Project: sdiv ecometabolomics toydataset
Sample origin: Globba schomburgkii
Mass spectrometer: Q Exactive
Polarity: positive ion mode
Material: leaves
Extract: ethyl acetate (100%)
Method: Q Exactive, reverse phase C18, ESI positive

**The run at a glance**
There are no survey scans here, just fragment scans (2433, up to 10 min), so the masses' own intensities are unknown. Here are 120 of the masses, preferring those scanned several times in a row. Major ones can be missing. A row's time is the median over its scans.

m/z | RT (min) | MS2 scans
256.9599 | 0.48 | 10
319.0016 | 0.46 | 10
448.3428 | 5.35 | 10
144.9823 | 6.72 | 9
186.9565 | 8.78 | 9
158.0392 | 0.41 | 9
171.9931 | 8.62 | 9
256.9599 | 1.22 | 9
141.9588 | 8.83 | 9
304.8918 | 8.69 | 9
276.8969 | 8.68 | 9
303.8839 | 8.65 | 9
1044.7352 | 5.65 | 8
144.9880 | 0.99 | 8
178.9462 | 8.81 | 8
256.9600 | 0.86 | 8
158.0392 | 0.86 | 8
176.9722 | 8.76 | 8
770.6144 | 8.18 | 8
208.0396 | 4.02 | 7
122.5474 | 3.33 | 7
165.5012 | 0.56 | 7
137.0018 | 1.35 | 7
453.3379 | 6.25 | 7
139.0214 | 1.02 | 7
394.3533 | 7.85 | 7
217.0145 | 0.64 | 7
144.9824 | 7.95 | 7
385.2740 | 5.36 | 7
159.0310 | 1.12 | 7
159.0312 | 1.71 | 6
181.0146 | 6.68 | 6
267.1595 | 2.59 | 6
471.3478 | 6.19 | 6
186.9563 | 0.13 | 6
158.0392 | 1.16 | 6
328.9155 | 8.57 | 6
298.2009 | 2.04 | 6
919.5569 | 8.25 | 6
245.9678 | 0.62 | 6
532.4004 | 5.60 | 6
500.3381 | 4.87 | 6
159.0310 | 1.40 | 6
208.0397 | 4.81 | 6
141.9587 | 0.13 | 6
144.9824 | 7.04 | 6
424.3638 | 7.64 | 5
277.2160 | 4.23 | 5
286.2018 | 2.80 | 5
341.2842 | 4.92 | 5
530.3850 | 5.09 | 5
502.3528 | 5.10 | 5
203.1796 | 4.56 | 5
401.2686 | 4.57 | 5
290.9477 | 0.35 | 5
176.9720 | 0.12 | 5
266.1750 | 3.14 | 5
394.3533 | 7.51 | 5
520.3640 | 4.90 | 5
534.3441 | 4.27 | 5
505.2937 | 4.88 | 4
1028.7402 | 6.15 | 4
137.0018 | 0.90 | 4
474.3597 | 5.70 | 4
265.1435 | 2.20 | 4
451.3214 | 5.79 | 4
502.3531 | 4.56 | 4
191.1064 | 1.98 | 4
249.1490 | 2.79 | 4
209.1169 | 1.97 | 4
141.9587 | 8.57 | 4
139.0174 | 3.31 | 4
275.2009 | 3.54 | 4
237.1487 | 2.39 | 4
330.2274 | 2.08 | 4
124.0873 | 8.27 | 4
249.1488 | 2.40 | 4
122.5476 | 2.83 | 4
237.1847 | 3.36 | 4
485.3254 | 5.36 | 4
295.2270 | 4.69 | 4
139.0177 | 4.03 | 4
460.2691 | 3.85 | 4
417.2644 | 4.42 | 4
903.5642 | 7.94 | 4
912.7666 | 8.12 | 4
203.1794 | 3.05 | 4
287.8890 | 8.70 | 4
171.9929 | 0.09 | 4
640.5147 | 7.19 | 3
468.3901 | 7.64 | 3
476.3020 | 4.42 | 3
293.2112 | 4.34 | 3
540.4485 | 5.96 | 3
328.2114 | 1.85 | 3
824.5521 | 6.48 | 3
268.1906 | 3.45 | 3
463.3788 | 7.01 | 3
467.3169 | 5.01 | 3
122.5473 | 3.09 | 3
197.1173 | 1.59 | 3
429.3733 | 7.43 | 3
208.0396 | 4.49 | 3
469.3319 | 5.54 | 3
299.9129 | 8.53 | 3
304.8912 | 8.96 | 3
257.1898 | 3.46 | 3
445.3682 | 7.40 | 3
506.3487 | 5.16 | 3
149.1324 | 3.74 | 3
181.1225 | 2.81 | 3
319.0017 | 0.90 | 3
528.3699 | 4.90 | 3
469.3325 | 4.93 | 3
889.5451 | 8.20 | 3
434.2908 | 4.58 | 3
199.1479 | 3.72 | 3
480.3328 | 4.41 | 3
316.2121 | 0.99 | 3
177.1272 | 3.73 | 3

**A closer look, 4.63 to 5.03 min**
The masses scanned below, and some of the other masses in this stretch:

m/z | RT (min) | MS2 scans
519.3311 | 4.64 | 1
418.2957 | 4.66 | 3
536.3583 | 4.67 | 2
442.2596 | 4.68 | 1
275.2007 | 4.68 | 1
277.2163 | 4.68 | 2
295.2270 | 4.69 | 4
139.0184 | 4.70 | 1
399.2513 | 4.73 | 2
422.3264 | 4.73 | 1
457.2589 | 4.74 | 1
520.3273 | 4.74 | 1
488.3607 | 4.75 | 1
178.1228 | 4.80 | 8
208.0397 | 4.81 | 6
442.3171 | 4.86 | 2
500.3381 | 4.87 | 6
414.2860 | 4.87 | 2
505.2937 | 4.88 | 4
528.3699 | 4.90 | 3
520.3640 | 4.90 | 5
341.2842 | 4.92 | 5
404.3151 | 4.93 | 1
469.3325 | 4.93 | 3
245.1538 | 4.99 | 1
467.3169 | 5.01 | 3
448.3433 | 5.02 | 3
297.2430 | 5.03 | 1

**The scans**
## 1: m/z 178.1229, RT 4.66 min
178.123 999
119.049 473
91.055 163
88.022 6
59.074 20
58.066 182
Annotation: Composition C11H16NO+; not identified further. Likely class: Benzene and substituted derivatives.
Ranked candidates for C11H16NO [M]+:
(3-formylphenyl)methyl-trimethylazanium, C[N+](C)(C)Cc1cccc(C=O)c1 0.34
(2-formylphenyl)methyl-trimethylazanium, C[N+](C)(C)Cc1ccccc1C=O 0.27
trimethyl(phenacyl)azanium, C[N+](C)(C)CC(=O)c1ccccc1 0.16
(4-formylphenyl)methyl-trimethylazanium, C[N+](C)(C)Cc1ccc(C=O)cc1 0.04
none of these 0.19
Peak assignments:
58.066 C3H8N+
91.055 C7H7+ loss of C4H9NO
119.049 C8H7O+ loss of C3H9N
178.123 C11H16NO+ (precursor)

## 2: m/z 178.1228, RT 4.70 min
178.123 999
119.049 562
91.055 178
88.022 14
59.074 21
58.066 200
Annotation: Composition C11H16NO+; not identified further.
Ranked candidates for C11H16NO [M]+:
(3-formylphenyl)methyl-trimethylazanium, C[N+](C)(C)Cc1cccc(C=O)c1 0.34
(2-formylphenyl)methyl-trimethylazanium, C[N+](C)(C)Cc1ccccc1C=O 0.27
trimethyl(phenacyl)azanium, C[N+](C)(C)CC(=O)c1ccccc1 0.16
(4-formylphenyl)methyl-trimethylazanium, C[N+](C)(C)Cc1ccc(C=O)cc1 0.04
none of these 0.19
Peak assignments:
58.066 C3H8N+
91.055 C7H7+ loss of C4H9NO
119.049 C8H7O+ loss of C3H9N
178.123 C11H16NO+ (precursor)

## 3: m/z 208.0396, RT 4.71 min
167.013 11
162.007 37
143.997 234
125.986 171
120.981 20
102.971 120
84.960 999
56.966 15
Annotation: Likely calcium adduct ion: CaC7H10N3O2+.

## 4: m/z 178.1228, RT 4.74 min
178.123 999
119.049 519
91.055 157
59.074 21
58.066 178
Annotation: Composition C11H16NO+; not identified further. Likely class: Benzene and substituted derivatives.
Ranked candidates for C11H16NO [M]+:
(3-formylphenyl)methyl-trimethylazanium, C[N+](C)(C)Cc1cccc(C=O)c1 0.34
(2-formylphenyl)methyl-trimethylazanium, C[N+](C)(C)Cc1ccccc1C=O 0.27
trimethyl(phenacyl)azanium, C[N+](C)(C)CC(=O)c1ccccc1 0.16
(4-formylphenyl)methyl-trimethylazanium, C[N+](C)(C)Cc1ccc(C=O)cc1 0.04
none of these 0.19
Peak assignments:
58.066 C3H8N+
91.055 C7H7+ loss of C4H9NO
119.049 C8H7O+ loss of C3H9N
178.123 C11H16NO+ (precursor)

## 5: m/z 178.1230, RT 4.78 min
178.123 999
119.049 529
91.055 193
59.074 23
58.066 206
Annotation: Composition C11H16NO+; not identified further. Likely class: Benzene and substituted derivatives.
Ranked candidates for C11H16NO [M]+:
(3-formylphenyl)methyl-trimethylazanium, C[N+](C)(C)Cc1cccc(C=O)c1 0.34
(2-formylphenyl)methyl-trimethylazanium, C[N+](C)(C)Cc1ccccc1C=O 0.27
trimethyl(phenacyl)azanium, C[N+](C)(C)CC(=O)c1ccccc1 0.16
(4-formylphenyl)methyl-trimethylazanium, C[N+](C)(C)Cc1ccc(C=O)cc1 0.04
none of these 0.19
Peak assignments:
58.066 C3H8N+
91.055 C7H7+ loss of C4H9NO
119.049 C8H7O+ loss of C3H9N
178.123 C11H16NO+ (precursor)

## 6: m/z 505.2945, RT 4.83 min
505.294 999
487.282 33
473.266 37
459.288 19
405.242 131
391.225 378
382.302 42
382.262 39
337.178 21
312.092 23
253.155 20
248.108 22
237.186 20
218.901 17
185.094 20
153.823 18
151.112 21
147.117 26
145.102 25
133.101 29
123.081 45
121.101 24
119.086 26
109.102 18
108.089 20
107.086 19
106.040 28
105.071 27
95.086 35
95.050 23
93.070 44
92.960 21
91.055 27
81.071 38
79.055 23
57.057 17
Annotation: Ion C30H42NaO5+, likely [M+Na]+ of C30H42O5; structure open. Another ion of the same compound would help confirm this.
Peak assignments:
79.055 C6H7+
81.071 C6H9+
91.055 C7H7+
93.070 C7H9+
95.050 C6H7O+
95.086 C7H11+
105.071 C8H9+
107.086 C8H11+
109.102 C8H13+
119.086 C9H11+
121.101 C9H13+
123.081 C8H11O+
133.101 C10H13+
145.102 C11H13+
147.117 C11H15+
151.112 C10H15O+
185.094 C11H14NaO+
237.186 C15H25O2+
253.155 C16H22NaO+
337.178 C20H26NaO3+
459.288 C29H40NaO3+ loss of CH2O2
473.266 C29H38NaO4+ loss of CH4O
487.282 C30H40NaO4+ loss of H2O
505.294 C30H42NaO5+ (precursor)

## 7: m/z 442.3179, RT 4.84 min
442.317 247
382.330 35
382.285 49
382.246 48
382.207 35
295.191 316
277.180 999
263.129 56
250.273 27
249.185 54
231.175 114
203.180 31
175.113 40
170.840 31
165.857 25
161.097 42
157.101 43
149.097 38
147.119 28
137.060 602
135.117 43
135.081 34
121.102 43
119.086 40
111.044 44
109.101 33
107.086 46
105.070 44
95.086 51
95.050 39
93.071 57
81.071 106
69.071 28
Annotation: Ion formula probably C24H44NO6+. This scan alone may not settle the call.
Peak assignments:
81.071 C6H9+
93.071 C7H9+
95.086 C7H11+
105.070 C8H9+
107.086 C8H11+
111.044 C6H7O2+
121.102 C9H13+
135.117 C10H15+
137.060 C8H9O2+
157.101 C12H13+
161.097 C11H13O+
231.175 C16H23O+
249.185 C16H25O2+
295.191 C17H27O4+
442.317 C24H44NO6+ (precursor)

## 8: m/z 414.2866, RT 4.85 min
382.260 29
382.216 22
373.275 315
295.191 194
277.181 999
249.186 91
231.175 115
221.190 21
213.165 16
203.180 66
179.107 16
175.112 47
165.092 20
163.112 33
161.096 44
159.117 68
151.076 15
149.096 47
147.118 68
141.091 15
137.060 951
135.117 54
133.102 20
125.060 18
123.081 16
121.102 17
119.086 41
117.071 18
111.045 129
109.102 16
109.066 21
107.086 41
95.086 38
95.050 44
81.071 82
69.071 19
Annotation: Ion formula probably C22H40NO6+. This scan alone may not settle the call. Some main peaks are unassigned, so the spectrum may be mixed.

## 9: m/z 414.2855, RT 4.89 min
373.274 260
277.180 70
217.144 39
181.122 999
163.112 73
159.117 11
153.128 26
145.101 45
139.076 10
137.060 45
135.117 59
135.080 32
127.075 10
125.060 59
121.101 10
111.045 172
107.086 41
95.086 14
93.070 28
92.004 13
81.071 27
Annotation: Ion formula probably C22H40NO6+.
Peak assignments:
107.086 C8H11+
111.045 C6H7O2+
125.060 C7H9O2+
135.117 C10H15+
137.060 C8H9O2+
145.101 C11H13+
163.112 C11H15O+
181.122 C11H17O2+

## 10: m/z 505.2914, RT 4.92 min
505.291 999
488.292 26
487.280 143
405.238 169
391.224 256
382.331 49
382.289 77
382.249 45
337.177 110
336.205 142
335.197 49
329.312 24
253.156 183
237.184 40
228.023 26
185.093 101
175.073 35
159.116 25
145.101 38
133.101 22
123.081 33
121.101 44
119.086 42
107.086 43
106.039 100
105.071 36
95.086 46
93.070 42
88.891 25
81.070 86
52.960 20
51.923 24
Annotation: Ion C30H42NaO5+, likely [M+Na]+ of C30H42O5; structure open. Another ion of the same compound would help confirm this.
Peak assignments:
81.070 C6H9+
93.070 C7H9+
95.086 C7H11+
105.071 C8H9+
107.086 C8H11+
119.086 C9H11+
121.101 C9H13+
123.081 C8H11O+
133.101 C10H13+
145.101 C11H13+
159.116 C12H15+
175.073 C9H12NaO2+
185.093 C11H14NaO+
253.156 C16H22NaO+
335.197 C21H28NaO2+
336.205 C21H29NaO2+•
337.177 C20H26NaO3+
382.289 C26H38O2+•
391.224 C24H32NaO3+
487.280 C30H40NaO4+ loss of H2O
488.292 C30H41NaO4+•
505.291 C30H42NaO5+ (precursor)

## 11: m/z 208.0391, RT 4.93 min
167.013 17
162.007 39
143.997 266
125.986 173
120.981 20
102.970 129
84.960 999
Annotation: Likely calcium adduct ion: CaC7H10N3O2+.

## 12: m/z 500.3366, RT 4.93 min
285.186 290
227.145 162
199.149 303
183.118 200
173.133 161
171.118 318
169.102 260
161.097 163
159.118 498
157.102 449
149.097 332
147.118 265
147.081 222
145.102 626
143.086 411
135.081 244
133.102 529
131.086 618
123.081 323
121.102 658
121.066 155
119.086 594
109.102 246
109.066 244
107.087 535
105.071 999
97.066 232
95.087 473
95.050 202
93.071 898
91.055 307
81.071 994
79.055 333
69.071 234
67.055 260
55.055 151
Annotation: Comes out with scan 6, and together they fit one molecule, C30H42O5, as [M+Na]+ there and [M+NH4]+ here. The ion is then C30H46NO5+.
Peak assignments:
55.055 C4H7+
67.055 C5H7+
69.071 C5H9+
79.055 C6H7+
81.071 C6H9+
91.055 C7H7+
93.071 C7H9+
95.050 C6H7O+
95.087 C7H11+
97.066 C6H9O+
105.071 C8H9+
107.087 C8H11+
109.066 C7H9O+
109.102 C8H13+
119.086 C9H11+
121.066 C8H9O+
121.102 C9H13+
123.081 C8H11O+
131.086 C10H11+
133.102 C10H13+
135.081 C9H11O+
143.086 C11H11+
145.102 C11H13+
147.081 C10H11O+
147.118 C11H15+
149.097 C10H13O+
157.102 C12H13+
159.118 C12H15+
161.097 C11H13O+
169.102 C13H13+
171.118 C13H15+
173.133 C13H17+
183.118 C14H15+
199.149 C15H19+
227.145 C16H19O+
285.186 C19H25O2+

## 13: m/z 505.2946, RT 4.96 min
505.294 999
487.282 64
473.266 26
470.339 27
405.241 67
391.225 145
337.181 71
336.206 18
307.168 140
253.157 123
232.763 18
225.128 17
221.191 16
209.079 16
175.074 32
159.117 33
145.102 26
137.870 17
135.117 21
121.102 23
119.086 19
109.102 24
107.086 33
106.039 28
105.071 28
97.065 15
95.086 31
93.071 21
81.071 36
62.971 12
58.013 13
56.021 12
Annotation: Ion C30H42NaO5+, likely [M+Na]+ of C30H42O5; structure open. Another ion of the same compound would help confirm this.
Peak assignments:
81.071 C6H9+
93.071 C7H9+
95.086 C7H11+
97.065 C6H9O+
105.071 C8H9+
107.086 C8H11+
109.102 C8H13+
119.086 C9H11+
121.102 C9H13+
135.117 C10H15+
145.102 C11H13+
159.117 C12H15+
175.074 C9H12NaO2+
209.079 C9H14NaO4+
221.191 C15H25O+
225.128 C16H17O+
253.157 C16H22NaO+
336.206 C21H29NaO2+•
473.266 C29H38NaO4+ loss of CH4O
487.282 C30H40NaO4+ loss of H2O
505.294 C30H42NaO5+ (precursor)

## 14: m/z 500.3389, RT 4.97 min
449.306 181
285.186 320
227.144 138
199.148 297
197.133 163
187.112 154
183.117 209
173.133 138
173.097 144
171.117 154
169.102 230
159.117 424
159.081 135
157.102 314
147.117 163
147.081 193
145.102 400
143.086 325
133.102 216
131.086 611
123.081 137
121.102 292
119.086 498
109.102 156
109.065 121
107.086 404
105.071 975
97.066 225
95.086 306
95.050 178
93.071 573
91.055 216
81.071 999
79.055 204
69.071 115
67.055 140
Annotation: Appears at about the same time as scan 6, and together they fit one molecule, C30H42O5, as [M+Na]+ there and [M+NH4]+ here. That would make the ion C30H46NO5+.
Peak assignments:
67.055 C5H7+
69.071 C5H9+
79.055 C6H7+
81.071 C6H9+
91.055 C7H7+
93.071 C7H9+
95.050 C6H7O+
95.086 C7H11+
97.066 C6H9O+
105.071 C8H9+
107.086 C8H11+
109.065 C7H9O+
109.102 C8H13+
119.086 C9H11+
121.102 C9H13+
123.081 C8H11O+
131.086 C10H11+
133.102 C10H13+
143.086 C11H11+
145.102 C11H13+
147.081 C10H11O+
147.117 C11H15+
157.102 C12H13+
159.081 C11H11O+
159.117 C12H15+
169.102 C13H13+
171.117 C13H15+
173.097 C12H13O+
173.133 C13H17+
183.117 C14H15+
187.112 C13H15O+
197.133 C15H17+
199.148 C15H19+
227.144 C16H19O+
285.186 C19H25O2+

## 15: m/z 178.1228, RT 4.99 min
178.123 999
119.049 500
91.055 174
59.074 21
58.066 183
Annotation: Composition C11H16NO+; not identified further. Likely class: Benzene and substituted derivatives.
Ranked candidates for C11H16NO [M]+:
(3-formylphenyl)methyl-trimethylazanium, C[N+](C)(C)Cc1cccc(C=O)c1 0.34
(2-formylphenyl)methyl-trimethylazanium, C[N+](C)(C)Cc1ccccc1C=O 0.27
trimethyl(phenacyl)azanium, C[N+](C)(C)CC(=O)c1ccccc1 0.16
(4-formylphenyl)methyl-trimethylazanium, C[N+](C)(C)Cc1ccc(C=O)cc1 0.04
none of these 0.19
Peak assignments:
58.066 C3H8N+
91.055 C7H7+ loss of C4H9NO
119.049 C8H7O+ loss of C3H9N
178.123 C11H16NO+ (precursor)

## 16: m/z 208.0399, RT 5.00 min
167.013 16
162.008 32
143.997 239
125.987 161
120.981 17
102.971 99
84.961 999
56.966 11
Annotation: Likely calcium adduct ion: CaC7H10N3O2+.

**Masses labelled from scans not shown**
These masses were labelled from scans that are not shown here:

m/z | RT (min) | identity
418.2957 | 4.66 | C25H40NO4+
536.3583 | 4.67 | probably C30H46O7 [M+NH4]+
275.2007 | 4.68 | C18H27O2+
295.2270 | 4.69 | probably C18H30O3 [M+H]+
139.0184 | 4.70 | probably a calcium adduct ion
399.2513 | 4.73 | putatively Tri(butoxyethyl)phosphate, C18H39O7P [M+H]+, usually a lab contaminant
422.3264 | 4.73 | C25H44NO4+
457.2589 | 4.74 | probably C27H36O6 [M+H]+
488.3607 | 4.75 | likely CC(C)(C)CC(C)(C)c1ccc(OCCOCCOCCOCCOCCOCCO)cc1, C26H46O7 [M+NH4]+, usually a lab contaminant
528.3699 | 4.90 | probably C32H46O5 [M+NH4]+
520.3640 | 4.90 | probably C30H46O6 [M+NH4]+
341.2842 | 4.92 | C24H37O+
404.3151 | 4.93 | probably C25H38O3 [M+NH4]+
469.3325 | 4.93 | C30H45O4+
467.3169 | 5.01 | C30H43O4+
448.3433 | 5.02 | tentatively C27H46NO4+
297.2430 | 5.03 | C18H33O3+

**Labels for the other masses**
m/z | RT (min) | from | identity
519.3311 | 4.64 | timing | probably [M+H]+ of the molecule that gives 536.3583 (C30H46O7)
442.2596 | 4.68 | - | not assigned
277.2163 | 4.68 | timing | probably [M+H-H2O]+ of the molecule that gives 295.2270 (C18H30O3)
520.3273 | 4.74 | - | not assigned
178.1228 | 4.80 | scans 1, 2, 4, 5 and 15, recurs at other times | C11H16NO+ (perhaps background, or a peak's tail)
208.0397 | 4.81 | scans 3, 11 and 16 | probably a calcium adduct ion
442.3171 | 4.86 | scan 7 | tentatively C24H44NO6+
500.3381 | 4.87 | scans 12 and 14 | probably C30H42O5 [M+NH4]+
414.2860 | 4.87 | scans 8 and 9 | tentatively C22H40NO6+ (the spectrum may be mixed)
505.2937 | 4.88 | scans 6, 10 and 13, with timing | probably [M+Na]+ of the molecule that gives 500.3381 (C30H42O5)
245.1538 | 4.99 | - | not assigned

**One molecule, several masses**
- At 4.67 min, 2 masses probably come from one molecule, C30H46O7: 536.3583 [M+NH4]+ and 519.3311 [M+H]+.
- At 4.69 min, 2 masses probably come from one molecule, C18H30O3: 295.2270 [M+H]+ and 277.2163 [M+H-H2O]+.
- At 4.87 min, 2 masses probably come from one molecule, C30H42O5: 500.3381 [M+NH4]+ and 505.2937 [M+Na]+.